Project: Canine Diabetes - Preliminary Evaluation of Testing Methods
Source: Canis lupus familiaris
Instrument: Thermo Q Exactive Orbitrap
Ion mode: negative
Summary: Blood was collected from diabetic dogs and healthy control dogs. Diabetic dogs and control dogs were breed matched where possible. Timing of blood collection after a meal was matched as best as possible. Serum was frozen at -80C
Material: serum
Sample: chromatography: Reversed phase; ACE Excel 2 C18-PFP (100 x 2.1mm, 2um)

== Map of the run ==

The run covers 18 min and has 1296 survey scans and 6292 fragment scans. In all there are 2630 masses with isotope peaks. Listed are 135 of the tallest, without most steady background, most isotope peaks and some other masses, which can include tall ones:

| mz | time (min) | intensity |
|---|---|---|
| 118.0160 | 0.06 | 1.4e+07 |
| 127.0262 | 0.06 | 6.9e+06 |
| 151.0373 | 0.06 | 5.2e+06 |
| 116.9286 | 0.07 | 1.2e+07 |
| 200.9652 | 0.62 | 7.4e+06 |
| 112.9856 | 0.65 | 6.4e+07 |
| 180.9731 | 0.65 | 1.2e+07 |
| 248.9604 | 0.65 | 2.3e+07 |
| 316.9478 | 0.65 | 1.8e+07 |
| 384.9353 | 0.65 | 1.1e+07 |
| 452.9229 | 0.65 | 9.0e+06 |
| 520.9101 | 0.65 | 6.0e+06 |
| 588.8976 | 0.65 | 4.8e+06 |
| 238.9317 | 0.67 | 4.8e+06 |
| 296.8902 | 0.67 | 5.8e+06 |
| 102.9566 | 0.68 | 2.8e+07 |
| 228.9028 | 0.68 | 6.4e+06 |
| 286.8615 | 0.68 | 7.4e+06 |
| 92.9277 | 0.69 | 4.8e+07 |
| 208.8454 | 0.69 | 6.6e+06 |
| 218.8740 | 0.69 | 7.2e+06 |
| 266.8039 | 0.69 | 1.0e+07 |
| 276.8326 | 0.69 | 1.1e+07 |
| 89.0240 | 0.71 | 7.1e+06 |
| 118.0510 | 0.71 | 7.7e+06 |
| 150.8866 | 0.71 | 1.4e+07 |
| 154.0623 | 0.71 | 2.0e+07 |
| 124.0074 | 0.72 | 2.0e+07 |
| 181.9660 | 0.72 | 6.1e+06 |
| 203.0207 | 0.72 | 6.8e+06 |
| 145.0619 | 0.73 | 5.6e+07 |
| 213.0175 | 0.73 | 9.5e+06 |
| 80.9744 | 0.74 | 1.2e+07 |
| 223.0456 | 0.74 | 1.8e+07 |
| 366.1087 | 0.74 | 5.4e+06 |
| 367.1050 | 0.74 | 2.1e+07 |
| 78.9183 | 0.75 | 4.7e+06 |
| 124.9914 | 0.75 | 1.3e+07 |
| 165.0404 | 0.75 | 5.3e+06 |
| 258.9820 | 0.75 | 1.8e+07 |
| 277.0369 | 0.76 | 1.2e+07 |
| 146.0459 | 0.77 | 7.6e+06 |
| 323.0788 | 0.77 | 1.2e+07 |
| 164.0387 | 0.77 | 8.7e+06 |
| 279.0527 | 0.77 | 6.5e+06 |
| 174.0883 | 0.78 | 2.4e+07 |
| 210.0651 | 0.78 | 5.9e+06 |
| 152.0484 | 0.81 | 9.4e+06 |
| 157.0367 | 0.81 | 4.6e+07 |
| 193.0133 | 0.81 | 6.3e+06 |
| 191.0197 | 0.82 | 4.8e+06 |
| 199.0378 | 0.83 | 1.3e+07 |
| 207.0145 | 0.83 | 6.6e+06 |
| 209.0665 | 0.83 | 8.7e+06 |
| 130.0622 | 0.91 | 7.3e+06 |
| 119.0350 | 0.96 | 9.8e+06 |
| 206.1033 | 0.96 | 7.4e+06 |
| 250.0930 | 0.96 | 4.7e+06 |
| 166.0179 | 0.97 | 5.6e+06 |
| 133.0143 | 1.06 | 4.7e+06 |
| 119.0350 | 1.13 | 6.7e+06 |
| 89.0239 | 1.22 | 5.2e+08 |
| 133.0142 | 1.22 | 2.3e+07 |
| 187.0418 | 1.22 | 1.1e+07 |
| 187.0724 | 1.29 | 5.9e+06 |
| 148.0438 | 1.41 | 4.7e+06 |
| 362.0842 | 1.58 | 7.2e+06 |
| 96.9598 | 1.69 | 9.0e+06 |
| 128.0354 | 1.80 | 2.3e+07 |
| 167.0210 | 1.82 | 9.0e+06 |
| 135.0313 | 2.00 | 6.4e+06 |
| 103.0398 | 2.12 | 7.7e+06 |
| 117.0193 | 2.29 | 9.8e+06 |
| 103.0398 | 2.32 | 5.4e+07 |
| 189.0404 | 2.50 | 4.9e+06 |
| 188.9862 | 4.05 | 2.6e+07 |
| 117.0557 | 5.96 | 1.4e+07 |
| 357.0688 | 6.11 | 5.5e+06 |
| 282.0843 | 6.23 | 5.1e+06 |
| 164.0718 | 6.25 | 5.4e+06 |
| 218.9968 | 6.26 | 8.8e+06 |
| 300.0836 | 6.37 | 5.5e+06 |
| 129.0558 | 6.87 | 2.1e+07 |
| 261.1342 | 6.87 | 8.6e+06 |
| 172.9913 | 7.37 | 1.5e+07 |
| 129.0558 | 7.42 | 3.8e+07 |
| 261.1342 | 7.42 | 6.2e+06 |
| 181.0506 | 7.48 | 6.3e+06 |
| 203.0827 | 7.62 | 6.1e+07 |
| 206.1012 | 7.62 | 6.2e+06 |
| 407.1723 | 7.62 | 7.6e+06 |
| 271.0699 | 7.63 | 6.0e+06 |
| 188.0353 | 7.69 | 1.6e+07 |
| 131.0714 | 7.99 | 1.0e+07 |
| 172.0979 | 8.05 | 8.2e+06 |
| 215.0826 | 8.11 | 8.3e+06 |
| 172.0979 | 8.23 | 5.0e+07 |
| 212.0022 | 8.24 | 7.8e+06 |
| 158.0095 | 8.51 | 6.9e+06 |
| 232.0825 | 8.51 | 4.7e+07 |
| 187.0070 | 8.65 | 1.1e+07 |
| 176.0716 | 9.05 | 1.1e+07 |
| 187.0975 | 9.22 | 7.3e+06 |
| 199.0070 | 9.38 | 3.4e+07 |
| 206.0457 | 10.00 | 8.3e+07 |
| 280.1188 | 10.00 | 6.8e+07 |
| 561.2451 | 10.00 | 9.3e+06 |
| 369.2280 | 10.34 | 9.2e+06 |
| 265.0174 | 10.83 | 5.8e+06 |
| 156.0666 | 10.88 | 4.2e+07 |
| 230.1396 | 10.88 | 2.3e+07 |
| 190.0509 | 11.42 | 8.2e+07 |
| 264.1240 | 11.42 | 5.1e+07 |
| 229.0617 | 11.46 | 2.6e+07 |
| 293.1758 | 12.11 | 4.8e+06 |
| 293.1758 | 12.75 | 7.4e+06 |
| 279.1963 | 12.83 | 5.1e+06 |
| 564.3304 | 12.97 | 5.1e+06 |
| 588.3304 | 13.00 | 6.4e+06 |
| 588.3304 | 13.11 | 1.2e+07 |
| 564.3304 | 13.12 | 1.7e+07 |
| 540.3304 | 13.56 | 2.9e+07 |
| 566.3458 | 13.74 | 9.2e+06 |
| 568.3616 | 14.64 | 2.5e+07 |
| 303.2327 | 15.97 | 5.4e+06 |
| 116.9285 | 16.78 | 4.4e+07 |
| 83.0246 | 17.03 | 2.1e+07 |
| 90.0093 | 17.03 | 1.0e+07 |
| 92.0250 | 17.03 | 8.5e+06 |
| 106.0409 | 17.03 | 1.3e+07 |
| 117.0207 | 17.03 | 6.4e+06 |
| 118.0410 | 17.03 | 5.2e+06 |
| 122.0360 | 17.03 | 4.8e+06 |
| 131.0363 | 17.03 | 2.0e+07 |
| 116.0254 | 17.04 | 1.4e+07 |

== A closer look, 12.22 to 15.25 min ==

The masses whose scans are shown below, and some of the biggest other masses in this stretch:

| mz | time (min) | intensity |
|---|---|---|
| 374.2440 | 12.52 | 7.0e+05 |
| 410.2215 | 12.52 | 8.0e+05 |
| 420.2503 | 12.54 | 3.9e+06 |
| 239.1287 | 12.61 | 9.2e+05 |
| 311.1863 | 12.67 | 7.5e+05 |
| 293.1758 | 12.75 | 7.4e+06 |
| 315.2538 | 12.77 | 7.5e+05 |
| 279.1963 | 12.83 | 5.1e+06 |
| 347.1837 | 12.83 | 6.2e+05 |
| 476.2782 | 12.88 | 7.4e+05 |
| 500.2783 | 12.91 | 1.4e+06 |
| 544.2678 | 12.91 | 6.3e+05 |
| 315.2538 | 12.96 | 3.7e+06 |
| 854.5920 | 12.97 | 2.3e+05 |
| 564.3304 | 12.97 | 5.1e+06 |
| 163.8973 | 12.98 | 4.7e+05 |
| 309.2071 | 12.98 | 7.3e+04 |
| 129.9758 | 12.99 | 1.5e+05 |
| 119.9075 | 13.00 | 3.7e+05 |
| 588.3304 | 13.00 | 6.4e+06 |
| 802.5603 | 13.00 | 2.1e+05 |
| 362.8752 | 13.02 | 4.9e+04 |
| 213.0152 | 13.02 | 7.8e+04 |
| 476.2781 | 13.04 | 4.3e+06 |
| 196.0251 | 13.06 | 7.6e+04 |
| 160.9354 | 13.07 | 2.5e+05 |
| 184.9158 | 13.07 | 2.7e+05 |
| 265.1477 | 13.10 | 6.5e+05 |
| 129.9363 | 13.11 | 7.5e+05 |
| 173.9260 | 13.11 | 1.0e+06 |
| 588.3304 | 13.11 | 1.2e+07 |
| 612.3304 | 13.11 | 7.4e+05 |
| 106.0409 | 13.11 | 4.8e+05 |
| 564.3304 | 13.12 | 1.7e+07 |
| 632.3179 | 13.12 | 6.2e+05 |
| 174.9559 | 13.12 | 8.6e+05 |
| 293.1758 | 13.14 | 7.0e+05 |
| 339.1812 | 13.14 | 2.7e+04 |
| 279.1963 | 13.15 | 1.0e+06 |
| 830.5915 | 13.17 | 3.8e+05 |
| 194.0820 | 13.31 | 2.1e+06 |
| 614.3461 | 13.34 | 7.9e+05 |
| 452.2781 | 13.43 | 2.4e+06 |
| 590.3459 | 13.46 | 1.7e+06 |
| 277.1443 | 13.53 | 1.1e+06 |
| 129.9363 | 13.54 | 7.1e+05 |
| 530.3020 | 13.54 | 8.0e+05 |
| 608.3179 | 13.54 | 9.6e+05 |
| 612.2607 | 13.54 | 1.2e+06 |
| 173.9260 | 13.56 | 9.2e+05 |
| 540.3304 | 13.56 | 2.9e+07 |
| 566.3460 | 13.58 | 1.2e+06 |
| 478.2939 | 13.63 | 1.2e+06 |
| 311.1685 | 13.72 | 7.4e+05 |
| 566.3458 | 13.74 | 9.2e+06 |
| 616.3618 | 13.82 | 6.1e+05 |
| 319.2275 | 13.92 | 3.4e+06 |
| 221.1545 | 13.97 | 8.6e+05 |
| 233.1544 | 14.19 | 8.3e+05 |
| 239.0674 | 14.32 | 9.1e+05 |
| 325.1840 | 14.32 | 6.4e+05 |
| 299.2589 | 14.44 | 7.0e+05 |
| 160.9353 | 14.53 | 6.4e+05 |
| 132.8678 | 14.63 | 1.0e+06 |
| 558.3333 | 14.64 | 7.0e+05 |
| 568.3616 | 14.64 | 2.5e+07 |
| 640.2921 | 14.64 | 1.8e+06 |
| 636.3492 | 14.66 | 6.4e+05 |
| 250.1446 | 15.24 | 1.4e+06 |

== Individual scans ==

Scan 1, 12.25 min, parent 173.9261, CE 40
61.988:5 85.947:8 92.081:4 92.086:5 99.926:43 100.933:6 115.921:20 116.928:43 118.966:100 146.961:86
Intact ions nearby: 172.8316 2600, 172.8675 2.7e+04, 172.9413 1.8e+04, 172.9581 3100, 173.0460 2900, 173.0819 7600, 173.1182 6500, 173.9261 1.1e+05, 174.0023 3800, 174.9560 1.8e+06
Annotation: Likely inorganic or metal-containing ion.

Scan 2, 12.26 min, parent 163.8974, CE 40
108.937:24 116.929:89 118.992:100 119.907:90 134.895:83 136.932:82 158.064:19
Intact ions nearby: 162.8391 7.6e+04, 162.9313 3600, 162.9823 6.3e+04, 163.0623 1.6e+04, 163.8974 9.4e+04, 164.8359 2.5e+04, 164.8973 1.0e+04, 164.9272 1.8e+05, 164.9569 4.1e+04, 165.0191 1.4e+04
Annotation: Likely inorganic or metal-containing ion.

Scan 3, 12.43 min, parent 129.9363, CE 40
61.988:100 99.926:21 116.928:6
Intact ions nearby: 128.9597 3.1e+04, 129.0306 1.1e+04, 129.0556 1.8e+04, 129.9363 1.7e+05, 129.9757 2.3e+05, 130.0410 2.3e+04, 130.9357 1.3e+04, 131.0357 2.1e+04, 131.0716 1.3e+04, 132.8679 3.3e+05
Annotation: Likely inorganic or metal-containing ion. The spectrum may be mixed.

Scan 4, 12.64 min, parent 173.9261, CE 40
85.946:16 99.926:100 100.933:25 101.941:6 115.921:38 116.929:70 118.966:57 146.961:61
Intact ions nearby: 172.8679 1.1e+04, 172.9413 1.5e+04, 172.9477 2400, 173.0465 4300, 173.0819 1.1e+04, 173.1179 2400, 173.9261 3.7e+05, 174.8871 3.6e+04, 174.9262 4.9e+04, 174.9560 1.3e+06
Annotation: Likely inorganic or metal-containing ion.

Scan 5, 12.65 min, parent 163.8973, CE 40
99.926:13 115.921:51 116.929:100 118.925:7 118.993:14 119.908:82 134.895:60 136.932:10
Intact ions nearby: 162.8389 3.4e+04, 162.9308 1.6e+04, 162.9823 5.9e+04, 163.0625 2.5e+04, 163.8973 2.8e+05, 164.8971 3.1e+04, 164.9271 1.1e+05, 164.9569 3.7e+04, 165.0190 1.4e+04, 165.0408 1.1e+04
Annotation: Likely inorganic or metal-containing ion.

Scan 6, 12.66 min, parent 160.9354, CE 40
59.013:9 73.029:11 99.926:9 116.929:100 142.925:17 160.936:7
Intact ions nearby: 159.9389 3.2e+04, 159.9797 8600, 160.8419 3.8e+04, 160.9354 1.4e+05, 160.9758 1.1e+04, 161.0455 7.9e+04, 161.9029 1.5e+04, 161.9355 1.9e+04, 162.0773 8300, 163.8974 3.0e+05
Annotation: Likely inorganic or metal-containing ion.

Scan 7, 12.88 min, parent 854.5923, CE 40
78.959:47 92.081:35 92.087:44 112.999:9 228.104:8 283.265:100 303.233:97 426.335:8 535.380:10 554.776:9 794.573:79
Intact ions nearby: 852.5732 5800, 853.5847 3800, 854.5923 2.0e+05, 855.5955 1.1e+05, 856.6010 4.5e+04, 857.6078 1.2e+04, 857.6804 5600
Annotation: The fragments point to phosphatidylcholine: PC 18:0_20:4, C46H84NO8P, [M+HCOO]-.
Peak assignments:
  78.959 O3P-
  228.104 C14H14NO2-
  283.265 C18H35O2-
  303.233 C20H31O2-
  426.335 C21H49NO5P-

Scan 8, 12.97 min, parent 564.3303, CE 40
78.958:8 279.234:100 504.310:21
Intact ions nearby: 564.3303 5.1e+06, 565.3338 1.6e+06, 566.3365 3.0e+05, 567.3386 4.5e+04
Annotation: Lipid: LPC 18:2 (C26H50NO7P, [M+HCOO]-).
Peak assignments:
  78.958 O3P-
  279.234 C18H31O2-
  504.310 C25H47NO7P- (loss of C2H4O2)

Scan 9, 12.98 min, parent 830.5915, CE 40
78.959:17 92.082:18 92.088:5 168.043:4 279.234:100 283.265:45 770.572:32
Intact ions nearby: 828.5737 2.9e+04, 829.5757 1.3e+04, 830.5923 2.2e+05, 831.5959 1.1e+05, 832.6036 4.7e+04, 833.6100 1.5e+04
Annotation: Fragments are those of a phosphatidylcholine. Mass fits PC 18:0_18:2, C44H84NO8P, as [M+HCOO]-.
Peak assignments:
  78.959 O3P-
  168.043 C4H11NO4P-
  283.265 C18H35O2-
  770.572 C43H81NO8P- (loss of C2H4O2)

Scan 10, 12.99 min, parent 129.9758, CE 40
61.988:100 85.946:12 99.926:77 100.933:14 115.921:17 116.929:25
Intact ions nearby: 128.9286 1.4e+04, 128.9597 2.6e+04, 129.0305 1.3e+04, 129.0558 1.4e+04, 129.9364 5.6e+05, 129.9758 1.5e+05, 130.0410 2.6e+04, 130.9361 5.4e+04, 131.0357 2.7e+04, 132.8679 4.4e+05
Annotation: Likely inorganic or metal-containing ion. A better scan would help confirm this. The spectrum may be mixed.

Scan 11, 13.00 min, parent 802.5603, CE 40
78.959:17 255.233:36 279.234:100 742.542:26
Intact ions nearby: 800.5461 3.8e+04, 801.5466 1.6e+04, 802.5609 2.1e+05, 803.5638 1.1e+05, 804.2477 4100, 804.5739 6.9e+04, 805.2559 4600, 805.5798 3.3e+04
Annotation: The fragments point to phosphatidylcholine: PC 16:0_18:2, C42H80NO8P, [M+HCOO]-.
Peak assignments:
  78.959 O3P-
  255.233 C16H31O2-
  279.234 C18H31O2-
  742.542 C41H77NO8P- (loss of C2H4O2)

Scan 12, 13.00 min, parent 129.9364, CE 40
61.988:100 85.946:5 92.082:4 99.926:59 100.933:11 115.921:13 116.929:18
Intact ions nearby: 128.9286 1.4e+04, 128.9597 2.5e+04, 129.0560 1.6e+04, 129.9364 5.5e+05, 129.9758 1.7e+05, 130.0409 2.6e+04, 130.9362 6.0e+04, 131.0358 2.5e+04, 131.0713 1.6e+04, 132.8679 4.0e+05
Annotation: Likely inorganic or metal-containing ion.

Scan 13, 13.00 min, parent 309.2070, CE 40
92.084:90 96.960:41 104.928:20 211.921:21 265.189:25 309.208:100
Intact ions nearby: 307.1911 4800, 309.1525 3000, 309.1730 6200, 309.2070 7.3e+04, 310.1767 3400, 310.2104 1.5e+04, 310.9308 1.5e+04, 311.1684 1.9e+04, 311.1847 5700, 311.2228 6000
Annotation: Ion formula C18H29O4-; adduct and structure open. A better scan would help confirm this. Some main peaks are unassigned, so the spectrum may be mixed.

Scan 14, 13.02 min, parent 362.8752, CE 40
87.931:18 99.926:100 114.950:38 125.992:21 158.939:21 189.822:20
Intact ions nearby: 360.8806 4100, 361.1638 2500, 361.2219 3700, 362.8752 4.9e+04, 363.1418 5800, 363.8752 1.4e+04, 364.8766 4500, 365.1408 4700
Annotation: Likely inorganic or metal-containing ion.

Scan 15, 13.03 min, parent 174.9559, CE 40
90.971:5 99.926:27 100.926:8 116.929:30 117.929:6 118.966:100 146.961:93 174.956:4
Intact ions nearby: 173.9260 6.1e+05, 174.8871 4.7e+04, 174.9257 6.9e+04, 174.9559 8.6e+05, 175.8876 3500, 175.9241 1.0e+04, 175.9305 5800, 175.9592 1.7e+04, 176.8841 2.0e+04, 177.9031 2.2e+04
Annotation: Likely calcium adduct ion: CaC3H3O6-.

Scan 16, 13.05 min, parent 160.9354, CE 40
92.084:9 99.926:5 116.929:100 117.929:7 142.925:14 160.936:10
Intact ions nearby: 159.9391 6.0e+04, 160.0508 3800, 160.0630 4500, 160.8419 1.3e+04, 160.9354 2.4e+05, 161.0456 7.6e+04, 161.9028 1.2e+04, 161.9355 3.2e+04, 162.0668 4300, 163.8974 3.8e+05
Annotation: Likely inorganic or metal-containing ion.

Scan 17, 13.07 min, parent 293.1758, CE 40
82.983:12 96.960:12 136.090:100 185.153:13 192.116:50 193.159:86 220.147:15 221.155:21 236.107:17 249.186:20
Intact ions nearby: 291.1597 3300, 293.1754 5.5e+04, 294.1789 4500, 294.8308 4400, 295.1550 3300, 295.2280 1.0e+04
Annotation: Ion formula C17H25O4-; adduct and structure open.
Peak assignments:
  136.090 C9H12O-•
  192.116 C12H16O2-•
  193.159 C13H21O-
  220.147 C14H20O2-•
  221.155 C14H21O2- (loss of C3H4O2)
  249.186 C16H25O2- (loss of CO2)

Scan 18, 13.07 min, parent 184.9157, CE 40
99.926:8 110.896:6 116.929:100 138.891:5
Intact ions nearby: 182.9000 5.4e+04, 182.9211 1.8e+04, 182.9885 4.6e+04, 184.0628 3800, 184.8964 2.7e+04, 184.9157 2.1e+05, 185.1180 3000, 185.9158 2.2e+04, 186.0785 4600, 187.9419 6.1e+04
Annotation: Likely inorganic or metal-containing ion.

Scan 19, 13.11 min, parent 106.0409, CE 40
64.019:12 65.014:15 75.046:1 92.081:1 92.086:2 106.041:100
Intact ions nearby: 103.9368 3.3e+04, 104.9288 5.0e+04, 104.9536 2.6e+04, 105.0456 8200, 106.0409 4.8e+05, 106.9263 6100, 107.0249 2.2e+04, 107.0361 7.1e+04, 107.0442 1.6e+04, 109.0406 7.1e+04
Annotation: Ion C5H4N3-, likely [M-H]- of C5H5N3; structure open.
Peak assignments:
  64.019 C4H2N- (loss of CH2N2)
  65.014 C3HN2- (loss of C2H3N)
  106.041 precursor
Ranked candidates for C5H5N3 [M-H]-:
  6% 2-(1-aminoethylidene)propanedinitrile, CC(N)=C(C#N)C#N
  5% CC(CC#N)=NC#N (in silico)
  89% not listed

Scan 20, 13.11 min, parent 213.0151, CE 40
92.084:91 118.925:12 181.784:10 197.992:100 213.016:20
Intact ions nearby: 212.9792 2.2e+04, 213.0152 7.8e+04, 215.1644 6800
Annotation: Ion formula C7H5N2O6-; adduct and structure open. A better scan would help confirm this.

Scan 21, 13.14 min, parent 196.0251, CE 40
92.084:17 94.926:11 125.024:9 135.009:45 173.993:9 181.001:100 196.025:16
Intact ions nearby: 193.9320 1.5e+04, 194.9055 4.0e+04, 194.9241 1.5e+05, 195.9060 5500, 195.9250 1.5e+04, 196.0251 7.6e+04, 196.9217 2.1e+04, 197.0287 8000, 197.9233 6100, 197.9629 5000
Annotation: Tentatively 5-Nitrovanillin, COc1cc(C=O)cc([N+](=O)[O-])c1O (C8H7NO5, [M-H]-).
Peak assignments:
  125.024 C6H5O3- (loss of C2HNO2)
  196.025 precursor
Ranked candidates for C8H7NO5 [M-H]-:
  55% 5-Nitrovanillin, COc1cc(C=O)cc([N+](=O)[O-])c1O
  7% (4-hydroxy-3-methoxyphenyl)-nitromethanone, COc1cc(C(=O)[N+](=O)[O-])ccc1O
  38% not listed

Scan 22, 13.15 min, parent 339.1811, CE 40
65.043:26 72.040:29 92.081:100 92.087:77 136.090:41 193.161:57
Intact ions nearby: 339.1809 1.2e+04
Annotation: Ion formula probably C18H27O6-. Some main peaks are unassigned, so the spectrum may be mixed.

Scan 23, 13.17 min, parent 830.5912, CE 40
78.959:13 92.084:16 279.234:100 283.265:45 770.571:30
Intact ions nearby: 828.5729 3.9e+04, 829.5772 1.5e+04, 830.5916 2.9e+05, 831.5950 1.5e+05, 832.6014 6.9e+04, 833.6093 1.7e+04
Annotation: Fragments are those of a phosphatidylcholine. Mass fits PC 18:0_18:2, C44H84NO8P, as [M+HCOO]-.
Peak assignments:
  78.959 O3P-
  279.234 C18H31O2-
  283.265 C18H35O2-
  770.571 C43H81NO8P- (loss of C2H4O2)

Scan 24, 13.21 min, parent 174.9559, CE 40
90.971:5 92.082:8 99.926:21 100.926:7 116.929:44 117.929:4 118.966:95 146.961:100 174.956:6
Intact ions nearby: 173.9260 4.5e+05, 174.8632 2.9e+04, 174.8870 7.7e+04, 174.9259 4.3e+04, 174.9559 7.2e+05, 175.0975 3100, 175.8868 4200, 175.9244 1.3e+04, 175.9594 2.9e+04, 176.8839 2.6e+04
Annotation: Likely calcium adduct ion: CaC3H3O6-.

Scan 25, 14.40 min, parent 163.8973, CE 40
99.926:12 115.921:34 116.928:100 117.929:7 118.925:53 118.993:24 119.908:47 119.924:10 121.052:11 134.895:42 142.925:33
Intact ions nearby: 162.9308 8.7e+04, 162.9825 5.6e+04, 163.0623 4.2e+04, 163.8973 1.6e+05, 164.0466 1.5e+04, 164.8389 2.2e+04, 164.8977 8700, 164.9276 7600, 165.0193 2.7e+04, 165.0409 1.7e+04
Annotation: Likely inorganic or metal-containing ion.

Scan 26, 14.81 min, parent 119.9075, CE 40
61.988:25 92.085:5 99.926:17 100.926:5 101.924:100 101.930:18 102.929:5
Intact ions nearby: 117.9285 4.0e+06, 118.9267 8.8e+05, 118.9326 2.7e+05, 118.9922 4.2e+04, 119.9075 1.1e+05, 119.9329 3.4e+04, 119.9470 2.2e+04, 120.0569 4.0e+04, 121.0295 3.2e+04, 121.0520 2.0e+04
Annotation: Likely inorganic or metal-containing ion. The spectrum may be mixed.

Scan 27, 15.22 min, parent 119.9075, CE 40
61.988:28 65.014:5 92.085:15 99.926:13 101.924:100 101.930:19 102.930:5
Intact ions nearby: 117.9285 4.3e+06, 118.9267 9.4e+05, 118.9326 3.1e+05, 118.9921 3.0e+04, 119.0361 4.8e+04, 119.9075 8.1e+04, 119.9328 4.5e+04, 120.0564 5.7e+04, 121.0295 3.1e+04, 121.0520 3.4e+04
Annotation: Likely inorganic or metal-containing ion. The spectrum may be mixed.

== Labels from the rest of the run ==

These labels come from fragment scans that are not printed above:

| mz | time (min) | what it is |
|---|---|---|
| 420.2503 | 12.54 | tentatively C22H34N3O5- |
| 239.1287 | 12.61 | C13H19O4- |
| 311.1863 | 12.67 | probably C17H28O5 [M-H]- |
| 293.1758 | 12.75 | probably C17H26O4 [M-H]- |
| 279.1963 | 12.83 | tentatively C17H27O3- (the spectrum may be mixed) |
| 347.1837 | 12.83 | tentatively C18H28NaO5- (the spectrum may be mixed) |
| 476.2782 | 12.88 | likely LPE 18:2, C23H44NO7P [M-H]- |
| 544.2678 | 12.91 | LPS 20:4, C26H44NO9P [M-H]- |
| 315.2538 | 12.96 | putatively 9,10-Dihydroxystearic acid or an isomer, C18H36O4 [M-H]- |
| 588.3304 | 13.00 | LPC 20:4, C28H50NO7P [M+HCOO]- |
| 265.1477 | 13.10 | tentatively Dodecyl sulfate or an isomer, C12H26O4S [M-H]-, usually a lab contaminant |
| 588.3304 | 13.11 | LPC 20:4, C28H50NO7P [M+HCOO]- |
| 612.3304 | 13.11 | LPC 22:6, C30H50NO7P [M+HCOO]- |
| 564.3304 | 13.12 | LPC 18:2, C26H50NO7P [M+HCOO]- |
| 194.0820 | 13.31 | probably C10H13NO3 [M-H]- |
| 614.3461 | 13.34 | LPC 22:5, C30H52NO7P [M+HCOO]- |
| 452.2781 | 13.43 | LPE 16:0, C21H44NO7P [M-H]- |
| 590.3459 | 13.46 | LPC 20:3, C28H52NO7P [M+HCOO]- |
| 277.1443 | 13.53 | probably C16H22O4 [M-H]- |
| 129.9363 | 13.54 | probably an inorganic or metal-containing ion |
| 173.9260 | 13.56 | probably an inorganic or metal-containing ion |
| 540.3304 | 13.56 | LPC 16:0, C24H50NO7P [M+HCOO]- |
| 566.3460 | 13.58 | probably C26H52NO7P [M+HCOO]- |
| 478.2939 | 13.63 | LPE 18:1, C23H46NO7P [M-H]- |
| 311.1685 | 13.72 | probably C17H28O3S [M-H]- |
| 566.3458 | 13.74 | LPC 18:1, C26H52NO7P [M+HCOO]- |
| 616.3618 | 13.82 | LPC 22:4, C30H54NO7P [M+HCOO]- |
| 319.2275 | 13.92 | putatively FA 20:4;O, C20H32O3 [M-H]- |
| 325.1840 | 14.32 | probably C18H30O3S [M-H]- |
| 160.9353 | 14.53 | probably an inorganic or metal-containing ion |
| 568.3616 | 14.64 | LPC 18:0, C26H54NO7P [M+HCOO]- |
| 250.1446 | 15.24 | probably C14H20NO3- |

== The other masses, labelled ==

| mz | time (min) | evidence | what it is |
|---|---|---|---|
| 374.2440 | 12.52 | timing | probably [M-H]- of the molecule that gives 420.2503 (tentatively C21H33N3O3) |
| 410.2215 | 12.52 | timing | probably [M+Cl]- of the molecule that gives 420.2503 (tentatively C21H33N3O3) |
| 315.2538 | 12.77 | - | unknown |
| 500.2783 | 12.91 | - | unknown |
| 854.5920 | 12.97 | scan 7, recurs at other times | PC 18:0_20:4, C46H84NO8P [M+HCOO]- (perhaps background, or a peak's tail) |
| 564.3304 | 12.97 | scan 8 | LPC 18:2, C26H50NO7P [M+HCOO]- |
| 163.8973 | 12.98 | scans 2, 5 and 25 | probably an inorganic or metal-containing ion |
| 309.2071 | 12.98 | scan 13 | probably C18H29O4- (the spectrum may be mixed) |
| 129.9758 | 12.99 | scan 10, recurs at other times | probably an inorganic or metal-containing ion (perhaps background, or a peak's tail) |
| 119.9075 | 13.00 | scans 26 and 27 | probably an inorganic or metal-containing ion |
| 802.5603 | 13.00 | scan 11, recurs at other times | PC 16:0_18:2, C42H80NO8P [M+HCOO]- (perhaps background, or a peak's tail) |
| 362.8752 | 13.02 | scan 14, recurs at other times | probably an inorganic or metal-containing ion (perhaps background, or a peak's tail) |
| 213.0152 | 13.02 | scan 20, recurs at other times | probably C7H5N2O6- (perhaps background, or a peak's tail) |
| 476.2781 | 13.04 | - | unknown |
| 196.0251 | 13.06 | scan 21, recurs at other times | tentatively 5-Nitrovanillin, C8H7NO5 [M-H]- (perhaps background, or a peak's tail) |
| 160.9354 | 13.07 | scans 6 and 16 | probably an inorganic or metal-containing ion |
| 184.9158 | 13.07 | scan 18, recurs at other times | probably an inorganic or metal-containing ion (perhaps background, or a peak's tail) |
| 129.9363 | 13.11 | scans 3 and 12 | probably an inorganic or metal-containing ion |
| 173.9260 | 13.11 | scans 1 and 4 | probably an inorganic or metal-containing ion |
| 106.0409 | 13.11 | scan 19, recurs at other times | probably C5H5N3 [M-H]- (perhaps background, or a peak's tail) |
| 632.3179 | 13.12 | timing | probably [M+HCOO+HCOONa]- of the molecule that gives 564.3304 (LPC 18:2) |
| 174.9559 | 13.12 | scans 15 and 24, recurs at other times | probably a calcium adduct ion (perhaps background, or a peak's tail) |
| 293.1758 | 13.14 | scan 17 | C17H25O4- |
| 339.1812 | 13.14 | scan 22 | tentatively C18H27O6- (the spectrum may be mixed) |
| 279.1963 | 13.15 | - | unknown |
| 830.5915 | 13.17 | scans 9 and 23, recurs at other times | PC 18:0_18:2, C44H84NO8P [M+HCOO]- (perhaps background, or a peak's tail) |
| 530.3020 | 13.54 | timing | probably [M+Cl]- of the molecule that gives 540.3304 (LPC 16:0) |
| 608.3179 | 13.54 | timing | probably [M+HCOO+HCOONa]- of the molecule that gives 540.3304 (LPC 16:0) |
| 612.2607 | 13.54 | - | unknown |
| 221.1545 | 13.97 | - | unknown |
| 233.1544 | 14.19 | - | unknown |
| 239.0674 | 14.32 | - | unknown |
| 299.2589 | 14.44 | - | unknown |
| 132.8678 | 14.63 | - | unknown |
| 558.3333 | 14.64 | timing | probably [M+Cl]- of the molecule that gives 568.3616 (LPC 18:0) |
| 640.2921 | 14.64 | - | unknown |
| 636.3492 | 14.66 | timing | probably [M+HCOO+HCOONa]- of the molecule that gives 568.3616 (LPC 18:0) |

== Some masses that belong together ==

- At 12.54 min, 3 masses probably come from one molecule, C21H33N3O3: 420.2503 [M+HCOO]-, 374.2440 [M-H]- and 410.2215 [M+Cl]-.
- At 13.12 min, 2 masses probably come from one molecule, LPC 18:2 (C26H50NO7P): 564.3304 [M+HCOO]- and 632.3179 [M+HCOO+HCOONa]-.
- At 13.56 min, 3 masses probably come from one molecule, LPC 16:0 (C24H50NO7P): 540.3304 [M+HCOO]-, 530.3020 [M+Cl]- and 608.3179 [M+HCOO+HCOONa]-.
- At 14.64 min, 3 masses probably come from one molecule, LPC 18:0 (C26H54NO7P): 568.3616 [M+HCOO]-, 558.3333 [M+Cl]- and 636.3492 [M+HCOO+HCOONa]-.